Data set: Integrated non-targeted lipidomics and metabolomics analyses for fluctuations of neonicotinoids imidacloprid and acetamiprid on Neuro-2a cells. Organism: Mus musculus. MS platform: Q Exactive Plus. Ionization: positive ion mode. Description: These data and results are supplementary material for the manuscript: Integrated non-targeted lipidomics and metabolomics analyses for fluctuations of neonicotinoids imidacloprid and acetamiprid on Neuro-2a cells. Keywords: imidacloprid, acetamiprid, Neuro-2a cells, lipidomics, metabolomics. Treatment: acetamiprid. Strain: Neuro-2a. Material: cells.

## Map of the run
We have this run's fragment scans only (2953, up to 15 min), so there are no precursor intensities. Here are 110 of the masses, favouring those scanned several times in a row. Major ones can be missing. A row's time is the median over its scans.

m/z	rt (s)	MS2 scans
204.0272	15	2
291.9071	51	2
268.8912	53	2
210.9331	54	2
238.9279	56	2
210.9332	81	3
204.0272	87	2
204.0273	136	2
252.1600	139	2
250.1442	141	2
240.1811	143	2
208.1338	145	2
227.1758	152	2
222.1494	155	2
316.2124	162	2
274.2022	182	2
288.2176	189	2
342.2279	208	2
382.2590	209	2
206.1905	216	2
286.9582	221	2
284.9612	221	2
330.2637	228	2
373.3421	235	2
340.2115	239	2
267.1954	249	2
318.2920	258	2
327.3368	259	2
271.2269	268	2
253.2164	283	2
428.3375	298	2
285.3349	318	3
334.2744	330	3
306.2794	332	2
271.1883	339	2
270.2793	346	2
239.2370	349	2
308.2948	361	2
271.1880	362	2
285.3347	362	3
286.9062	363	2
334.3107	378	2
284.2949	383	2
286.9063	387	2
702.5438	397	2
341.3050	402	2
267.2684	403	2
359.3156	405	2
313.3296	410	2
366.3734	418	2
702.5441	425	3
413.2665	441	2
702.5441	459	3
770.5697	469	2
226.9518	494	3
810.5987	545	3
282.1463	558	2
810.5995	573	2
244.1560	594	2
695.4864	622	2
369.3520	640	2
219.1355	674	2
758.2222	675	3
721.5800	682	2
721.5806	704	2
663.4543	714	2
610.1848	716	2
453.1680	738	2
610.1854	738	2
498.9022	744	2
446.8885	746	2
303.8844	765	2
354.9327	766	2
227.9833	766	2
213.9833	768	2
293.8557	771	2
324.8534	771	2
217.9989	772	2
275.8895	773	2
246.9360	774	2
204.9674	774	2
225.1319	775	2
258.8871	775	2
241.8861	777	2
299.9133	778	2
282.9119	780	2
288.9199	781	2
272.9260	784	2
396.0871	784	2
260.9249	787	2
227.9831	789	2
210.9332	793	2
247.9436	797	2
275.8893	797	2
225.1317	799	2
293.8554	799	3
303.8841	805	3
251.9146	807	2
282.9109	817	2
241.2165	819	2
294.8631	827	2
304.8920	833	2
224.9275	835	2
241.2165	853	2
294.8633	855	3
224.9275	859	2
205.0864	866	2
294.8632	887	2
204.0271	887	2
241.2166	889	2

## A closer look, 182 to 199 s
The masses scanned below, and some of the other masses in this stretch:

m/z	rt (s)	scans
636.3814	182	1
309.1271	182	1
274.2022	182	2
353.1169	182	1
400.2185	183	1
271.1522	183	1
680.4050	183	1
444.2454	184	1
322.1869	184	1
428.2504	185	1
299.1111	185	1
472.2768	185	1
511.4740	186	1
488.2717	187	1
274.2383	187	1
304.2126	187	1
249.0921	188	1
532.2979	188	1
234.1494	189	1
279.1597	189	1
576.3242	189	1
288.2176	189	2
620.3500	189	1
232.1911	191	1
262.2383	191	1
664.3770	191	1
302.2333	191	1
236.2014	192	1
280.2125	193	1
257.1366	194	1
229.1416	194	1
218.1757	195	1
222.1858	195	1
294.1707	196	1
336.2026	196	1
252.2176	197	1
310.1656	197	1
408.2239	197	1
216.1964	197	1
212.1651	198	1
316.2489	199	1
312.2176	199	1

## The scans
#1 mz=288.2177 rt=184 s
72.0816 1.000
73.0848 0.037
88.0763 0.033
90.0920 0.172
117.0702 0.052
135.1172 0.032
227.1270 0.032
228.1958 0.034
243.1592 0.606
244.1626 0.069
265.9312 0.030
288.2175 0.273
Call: Best ion formula, uncertain: C15H30NO4+.
Assigned peaks:
- 72.0816: C4H10N+
- 90.0920: C4H12NO+
- 117.0702: C9H9+
- 243.1592: C13H23O4+
- 288.2175: C15H30NO4+ (precursor)

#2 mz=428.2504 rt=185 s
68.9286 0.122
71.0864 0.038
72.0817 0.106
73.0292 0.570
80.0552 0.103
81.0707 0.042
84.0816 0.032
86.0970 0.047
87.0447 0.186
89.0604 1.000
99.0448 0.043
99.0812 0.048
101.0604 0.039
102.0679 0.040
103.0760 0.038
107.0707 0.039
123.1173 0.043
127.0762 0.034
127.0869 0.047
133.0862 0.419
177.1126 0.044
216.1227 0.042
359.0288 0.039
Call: Ranked ion formulas (unconfirmed): C18H38NO10+ 0.25. Small ions: 89.0604 C4H9O2+, 87.0447 C4H7O2+, 73.0292 C3H5O2+, 72.0817 C4H10N+. Often a marker: 89.0604 (polyethylene glycol unit); isomers are possible.

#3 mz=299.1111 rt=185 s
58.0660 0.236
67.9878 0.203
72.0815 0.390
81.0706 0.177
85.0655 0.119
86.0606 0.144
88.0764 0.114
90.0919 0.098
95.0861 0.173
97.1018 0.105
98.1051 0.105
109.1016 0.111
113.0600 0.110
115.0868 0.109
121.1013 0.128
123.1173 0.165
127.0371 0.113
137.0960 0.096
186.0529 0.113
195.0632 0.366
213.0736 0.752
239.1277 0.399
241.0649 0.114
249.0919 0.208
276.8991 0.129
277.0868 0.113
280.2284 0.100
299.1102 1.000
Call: Best ion formula, uncertain: C12H20NaO7+. This spectrum alone may not be enough to confirm it.
Assigned peaks:
- 81.0706: C6H9+
- 85.0655: C5H9O+
- 95.0861: C7H11+
- 97.1018: C7H13+
- 109.1016: C8H13+
- 113.0600: C6H9O2+
- 121.1013: C9H13+
- 123.1173: C9H15+
- 127.0371: C4H8NaO3+
- 137.0960: C9H13O+
- 186.0529: C8H10O5+•
- 195.0632: C8H12NaO4+
- 213.0736: C8H14NaO5+
- 299.1102: C12H20NaO7+ (precursor)
Structure candidates for C12H20O7 [M+Na]+, most likely first:
- Triethyl citrate, CCOC(=O)CC(O)(CC(=O)OCC)C(=O)OCC: 0.35
- CCOC(=O)C(O)C1CCC(C(O)C(=O)OCC)O1: 0.03
- not listed: 0.62

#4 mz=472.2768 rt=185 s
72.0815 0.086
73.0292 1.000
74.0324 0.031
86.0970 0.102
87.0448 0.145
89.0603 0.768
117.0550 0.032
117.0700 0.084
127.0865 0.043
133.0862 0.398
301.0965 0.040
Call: Best ion formula, uncertain: C21H38N5O7+. This spectrum alone may not be enough to confirm it.
Assigned peaks:
- 72.0815: C4H10N+
- 73.0292: C3H5O2+
- 86.0970: C5H12N+
- 87.0448: C4H7O2+
- 89.0603: C4H9O2+
- 117.0700: C9H9+
- 127.0865: C6H11N2O+
- 133.0862: C6H13O3+

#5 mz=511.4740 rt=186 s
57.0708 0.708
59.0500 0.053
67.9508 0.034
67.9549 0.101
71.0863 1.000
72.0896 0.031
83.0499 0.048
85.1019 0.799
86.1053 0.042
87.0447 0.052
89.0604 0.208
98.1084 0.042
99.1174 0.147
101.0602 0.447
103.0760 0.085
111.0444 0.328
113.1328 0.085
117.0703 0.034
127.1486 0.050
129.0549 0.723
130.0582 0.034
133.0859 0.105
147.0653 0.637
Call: The ion is C32H63O4+. Class: Fatty Acyls.
Assigned peaks:
- 57.0708: C4H9+
- 59.0500: C3H7O+
- 71.0863: C5H11+
- 83.0499: C5H7O+
- 85.1019: C6H13+
- 87.0447: C4H7O2+
- 99.1174: C7H15+
- 101.0602: C5H9O2+
- 103.0760: C5H11O2+
- 111.0444: C6H7O2+
- 113.1328: C8H17+
- 127.1486: C9H19+
- 129.0549: C6H9O3+
- 147.0653: C6H11O4+

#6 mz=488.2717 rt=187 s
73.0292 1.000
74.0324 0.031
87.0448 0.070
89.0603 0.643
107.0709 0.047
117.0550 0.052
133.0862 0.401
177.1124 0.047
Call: Best ion formula, uncertain: C20H42NO12+.
Assigned peaks:
- 73.0292: C3H5O2+
- 87.0448: C4H7O2+
- 89.0603: C4H9O2+
- 107.0709: C4H11O3+
- 117.0550: C5H9O3+
- 133.0862: C6H13O3+
- 177.1124: C8H17O4+
Structure candidates for C20H38O12 [M+NH4]+, most likely first:
- O=COCCOCCOCCOCCOCCOCCOCCOCCOCCOC=O (in silico): 0.12
- O=C(O)CCOCCOCCOCCOCCOCCOCCOCCOCCC(=O)O: 0.07
- not listed: 0.81

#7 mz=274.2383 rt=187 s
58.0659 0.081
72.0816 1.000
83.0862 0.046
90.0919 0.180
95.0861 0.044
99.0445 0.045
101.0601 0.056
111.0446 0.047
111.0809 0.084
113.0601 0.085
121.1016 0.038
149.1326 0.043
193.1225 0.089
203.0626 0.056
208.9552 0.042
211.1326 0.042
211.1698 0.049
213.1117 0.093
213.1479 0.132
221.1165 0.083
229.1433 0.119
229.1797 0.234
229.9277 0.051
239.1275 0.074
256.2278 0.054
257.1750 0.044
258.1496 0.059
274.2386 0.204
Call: Best ion formula, uncertain: C15H32NO3+.
Assigned peaks:
- 58.0659: C3H8N+
- 72.0816: C4H10N+
- 83.0862: C6H11+
- 90.0919: C4H12NO+
- 95.0861: C7H11+
- 99.0445: C5H7O2+
- 101.0601: C5H9O2+
- 111.0446: C6H7O2+
- 111.0809: C7H11O+
- 113.0601: C6H9O2+
- 149.1326: C11H17+
- 211.1698: C13H23O2+
- 229.1797: C13H25O3+
- 256.2278: C15H30NO2+
- 274.2386: C15H32NO3+ (precursor)

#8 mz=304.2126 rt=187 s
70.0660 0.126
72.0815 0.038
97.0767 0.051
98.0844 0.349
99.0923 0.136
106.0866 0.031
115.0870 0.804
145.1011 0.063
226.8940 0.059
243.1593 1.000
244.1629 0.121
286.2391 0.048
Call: Small ions: 115.0870 C5H11N2O+, 99.0923 C5H11N2+, 97.0767 C5H9N2+, 70.0660 C4H8N+.

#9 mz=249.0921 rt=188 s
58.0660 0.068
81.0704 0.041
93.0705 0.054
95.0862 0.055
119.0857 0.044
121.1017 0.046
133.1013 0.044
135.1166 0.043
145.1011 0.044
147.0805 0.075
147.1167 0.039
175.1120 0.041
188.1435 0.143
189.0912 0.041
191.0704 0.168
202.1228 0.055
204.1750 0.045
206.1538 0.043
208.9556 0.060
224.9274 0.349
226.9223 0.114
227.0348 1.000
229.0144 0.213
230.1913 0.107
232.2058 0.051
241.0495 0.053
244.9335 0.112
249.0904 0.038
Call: Small ions: 95.0862 C7H11+, 93.0705 C7H9+, 58.0660 C3H8N+.

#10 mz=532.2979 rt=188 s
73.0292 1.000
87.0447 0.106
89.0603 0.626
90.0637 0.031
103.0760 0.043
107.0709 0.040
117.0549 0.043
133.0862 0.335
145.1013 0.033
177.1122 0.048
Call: Best ion formula, uncertain: C22H46NO13+. Class: Carboxylic acids and derivatives. This scan alone may not settle the call.
Assigned peaks:
- 73.0292: C3H5O2+
- 87.0447: C4H7O2+
- 89.0603: C4H9O2+
- 103.0760: C5H11O2+
- 117.0549: C5H9O3+
- 133.0862: C6H13O3+
- 177.1122: C8H17O4+
Structure candidates for C22H42O13 [M+NH4]+, most likely first:
- O=C(O)CCOCCOCCOCCOCCOCCOCCOCCOCCOCCC(=O)O: 0.11
- O=COCCOCCOCCOCCOCCOCCOCCOCCOCCOCCOC=O (in silico): 0.06
- not listed: 0.83

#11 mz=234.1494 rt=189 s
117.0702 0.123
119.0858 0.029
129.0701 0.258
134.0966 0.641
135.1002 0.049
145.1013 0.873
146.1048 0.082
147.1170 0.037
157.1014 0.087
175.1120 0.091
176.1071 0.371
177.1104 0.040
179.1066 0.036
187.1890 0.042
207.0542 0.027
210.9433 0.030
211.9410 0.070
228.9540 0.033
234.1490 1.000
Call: The ion is C14H20NO2+.
Assigned peaks:
- 117.0702: C9H9+
- 129.0701: C10H9+
- 134.0966: C9H12N+
- 145.1013: C11H13+
- 147.1170: C11H15+
- 157.1014: C12H13+
- 175.1120: C12H15O+
- 176.1071: C11H14NO+
- 179.1066: C11H15O2+
- 234.1490: C14H20NO2+ (precursor)

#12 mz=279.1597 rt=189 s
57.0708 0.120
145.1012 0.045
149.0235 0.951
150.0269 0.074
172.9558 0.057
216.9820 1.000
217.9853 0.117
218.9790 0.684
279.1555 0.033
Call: C16H23O4+; most likely C16H22O4 as [M+H]+. No structure assigned. Some main peaks are unassigned, so the spectrum may be mixed.

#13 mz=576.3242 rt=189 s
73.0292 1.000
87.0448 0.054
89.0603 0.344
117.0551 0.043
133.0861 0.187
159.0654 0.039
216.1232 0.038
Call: C24H50NO14+; most likely C24H46O14 as [M+NH4]+. No structure assigned. Class: Carboxylic acids and derivatives.
Assigned peaks:
- 73.0292: C3H5O2+
- 87.0448: C4H7O2+
- 89.0603: C4H9O2+
- 117.0551: C5H9O3+
- 133.0861: C6H13O3+
Structure candidates for C24H46O14 [M+NH4]+, most likely first:
- O=COCCOCCOCCOCCOCCOCCOCCOCCOCCOCCOCCOC=O (in silico): 0.14
- O=C(O)CCOCCOCCOCCOCCOCCOCCOCCOCCOCCOCCC(=O)O: 0.12
- not listed: 0.74

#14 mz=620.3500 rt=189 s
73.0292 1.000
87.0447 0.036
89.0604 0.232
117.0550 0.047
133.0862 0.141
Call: C26H54NO15+; most likely C26H50O15 as [M+NH4]+. No structure assigned. Class: Carboxylic acids and derivatives.
Assigned peaks:
- 73.0292: C3H5O2+
- 89.0604: C4H9O2+
- 117.0550: C5H9O3+
- 133.0862: C6H13O3+
Structure candidates for C26H50O15 [M+NH4]+, most likely first:
- O=C(O)CCOCCOCCOCCOCCOCCOCCOCCOCCOCCOCCOCCC(=O)O: 0.47
- not listed: 0.53

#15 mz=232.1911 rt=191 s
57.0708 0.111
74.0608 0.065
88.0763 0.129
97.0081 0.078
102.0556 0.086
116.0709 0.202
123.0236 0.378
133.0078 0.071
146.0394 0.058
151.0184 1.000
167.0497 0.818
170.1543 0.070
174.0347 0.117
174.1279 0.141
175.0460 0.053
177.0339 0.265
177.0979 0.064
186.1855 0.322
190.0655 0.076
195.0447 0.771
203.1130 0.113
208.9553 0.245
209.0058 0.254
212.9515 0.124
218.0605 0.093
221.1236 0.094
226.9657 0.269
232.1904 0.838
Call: The ion is C12H26NO3+. This scan alone may not settle the call. Some main peaks are unassigned, so the spectrum may be mixed.

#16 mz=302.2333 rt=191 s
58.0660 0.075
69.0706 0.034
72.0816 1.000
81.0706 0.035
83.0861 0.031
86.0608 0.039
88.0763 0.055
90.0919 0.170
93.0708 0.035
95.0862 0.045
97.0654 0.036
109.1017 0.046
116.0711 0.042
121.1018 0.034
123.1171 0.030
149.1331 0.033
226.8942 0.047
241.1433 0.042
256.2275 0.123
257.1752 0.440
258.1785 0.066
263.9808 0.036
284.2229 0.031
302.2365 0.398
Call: Best ion formula, uncertain: C16H32NO4+.
Assigned peaks:
- 58.0660: C3H8N+
- 72.0816: C4H10N+
- 88.0763: C4H10NO+
- 90.0919: C4H12NO+
- 95.0862: C7H11+
- 109.1017: C8H13+
- 116.0711: C5H10NO2+
- 256.2275: C15H30NO2+
- 257.1752: C14H25O4+
- 302.2365: C16H32NO4+ (precursor)

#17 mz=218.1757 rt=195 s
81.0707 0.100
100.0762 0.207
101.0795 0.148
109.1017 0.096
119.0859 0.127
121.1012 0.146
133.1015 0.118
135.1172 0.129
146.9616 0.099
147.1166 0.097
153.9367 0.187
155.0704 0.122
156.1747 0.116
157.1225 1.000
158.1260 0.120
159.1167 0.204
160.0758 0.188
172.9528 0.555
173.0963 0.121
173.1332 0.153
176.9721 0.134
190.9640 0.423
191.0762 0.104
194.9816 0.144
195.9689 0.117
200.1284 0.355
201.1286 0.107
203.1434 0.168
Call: Best ion formula, uncertain: C11H24NO3+.

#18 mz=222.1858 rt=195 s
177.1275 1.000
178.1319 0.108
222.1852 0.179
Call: The ion is C14H24NO+.
Assigned peaks:
- 177.1275: C12H17O+
- 222.1852: C14H24NO+ (precursor)

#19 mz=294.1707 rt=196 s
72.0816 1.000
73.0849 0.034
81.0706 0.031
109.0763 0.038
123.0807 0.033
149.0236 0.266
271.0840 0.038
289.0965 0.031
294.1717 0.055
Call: Ranked ion formulas (unconfirmed): C16H24NO4+ 0.61. Assuming C16H24NO4+: fragment formulas: 149.0236 C8H5O3+, 72.0816 C4H10N+.

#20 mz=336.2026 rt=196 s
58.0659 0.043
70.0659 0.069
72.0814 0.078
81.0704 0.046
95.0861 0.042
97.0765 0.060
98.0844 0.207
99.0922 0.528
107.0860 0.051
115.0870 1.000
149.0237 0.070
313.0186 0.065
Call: Ranked ion formulas (unconfirmed): C16H26N5O3+ 0.20. Small ions: 115.0870 C5H11N2O+, 107.0860 C8H11+, 99.0922 C5H11N2+, 97.0765 C5H9N2+, 72.0814 C4H10N+, 70.0659 C4H8N+.

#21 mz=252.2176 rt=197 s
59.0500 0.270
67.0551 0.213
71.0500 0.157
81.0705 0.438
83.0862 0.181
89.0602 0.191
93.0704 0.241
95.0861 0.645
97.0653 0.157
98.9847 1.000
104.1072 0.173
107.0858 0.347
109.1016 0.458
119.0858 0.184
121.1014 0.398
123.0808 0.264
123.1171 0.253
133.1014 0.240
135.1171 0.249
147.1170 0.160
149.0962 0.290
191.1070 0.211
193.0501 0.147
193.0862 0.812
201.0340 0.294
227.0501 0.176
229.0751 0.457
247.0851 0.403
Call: Small ions: 104.1072 C5H14NO+. Often a marker: 104.1072 (choline); isomers are possible.

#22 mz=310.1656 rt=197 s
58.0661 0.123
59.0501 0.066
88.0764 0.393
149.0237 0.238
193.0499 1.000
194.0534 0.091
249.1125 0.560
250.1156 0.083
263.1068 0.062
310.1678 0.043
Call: Ranked ion formulas (unconfirmed): C16H24NO5+ 0.73. Assuming C16H24NO5+: assigned ions: 249.1125 C14H17O4+, 193.0499 C10H9O4+, 149.0237 C8H5O3+, 88.0764 C4H10NO+, 59.0501 C3H7O+, 58.0661 C3H8N+.

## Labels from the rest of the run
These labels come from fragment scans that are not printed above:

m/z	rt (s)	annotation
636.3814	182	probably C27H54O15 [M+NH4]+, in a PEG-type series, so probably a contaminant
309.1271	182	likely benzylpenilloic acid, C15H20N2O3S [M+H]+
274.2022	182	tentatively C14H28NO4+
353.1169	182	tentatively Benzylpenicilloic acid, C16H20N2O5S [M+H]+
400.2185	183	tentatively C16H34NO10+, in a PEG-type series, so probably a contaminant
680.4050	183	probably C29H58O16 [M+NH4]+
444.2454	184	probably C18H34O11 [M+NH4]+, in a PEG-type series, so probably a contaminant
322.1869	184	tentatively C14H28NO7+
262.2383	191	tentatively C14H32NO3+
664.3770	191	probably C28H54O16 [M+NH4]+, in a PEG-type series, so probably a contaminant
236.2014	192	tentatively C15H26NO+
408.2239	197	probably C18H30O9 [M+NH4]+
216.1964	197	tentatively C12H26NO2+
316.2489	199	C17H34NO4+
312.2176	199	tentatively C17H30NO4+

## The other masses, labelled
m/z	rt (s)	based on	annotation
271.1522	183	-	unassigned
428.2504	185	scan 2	unassigned
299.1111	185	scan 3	tentatively C12H20NaO7+
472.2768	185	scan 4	tentatively C21H38N5O7+
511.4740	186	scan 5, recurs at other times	C32H63O4+ (perhaps background, or a peak's tail)
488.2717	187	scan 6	tentatively C20H42NO12+, in a PEG-type series, so probably a contaminant
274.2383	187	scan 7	tentatively C15H32NO3+
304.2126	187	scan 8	unassigned
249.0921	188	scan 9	unassigned
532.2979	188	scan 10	tentatively C22H46NO13+, in a PEG-type series, so probably a contaminant
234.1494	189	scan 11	C14H20NO2+
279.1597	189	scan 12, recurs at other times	probably C16H22O4 [M+H]+ (the spectrum may be mixed) (perhaps background, or a peak's tail)
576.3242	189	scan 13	probably C24H46O14 [M+NH4]+, in a PEG-type series, so probably a contaminant
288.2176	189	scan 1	tentatively C15H30NO4+
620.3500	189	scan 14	probably C26H50O15 [M+NH4]+, in a PEG-type series, so probably a contaminant
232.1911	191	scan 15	probably C12H26NO3+ (the spectrum may be mixed)
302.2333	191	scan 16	tentatively C16H32NO4+
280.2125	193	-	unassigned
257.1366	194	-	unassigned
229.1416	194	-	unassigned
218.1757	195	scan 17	tentatively C11H24NO3+
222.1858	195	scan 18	C14H24NO+
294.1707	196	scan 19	unassigned
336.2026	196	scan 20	unassigned
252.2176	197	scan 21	unassigned
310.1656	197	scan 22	unassigned
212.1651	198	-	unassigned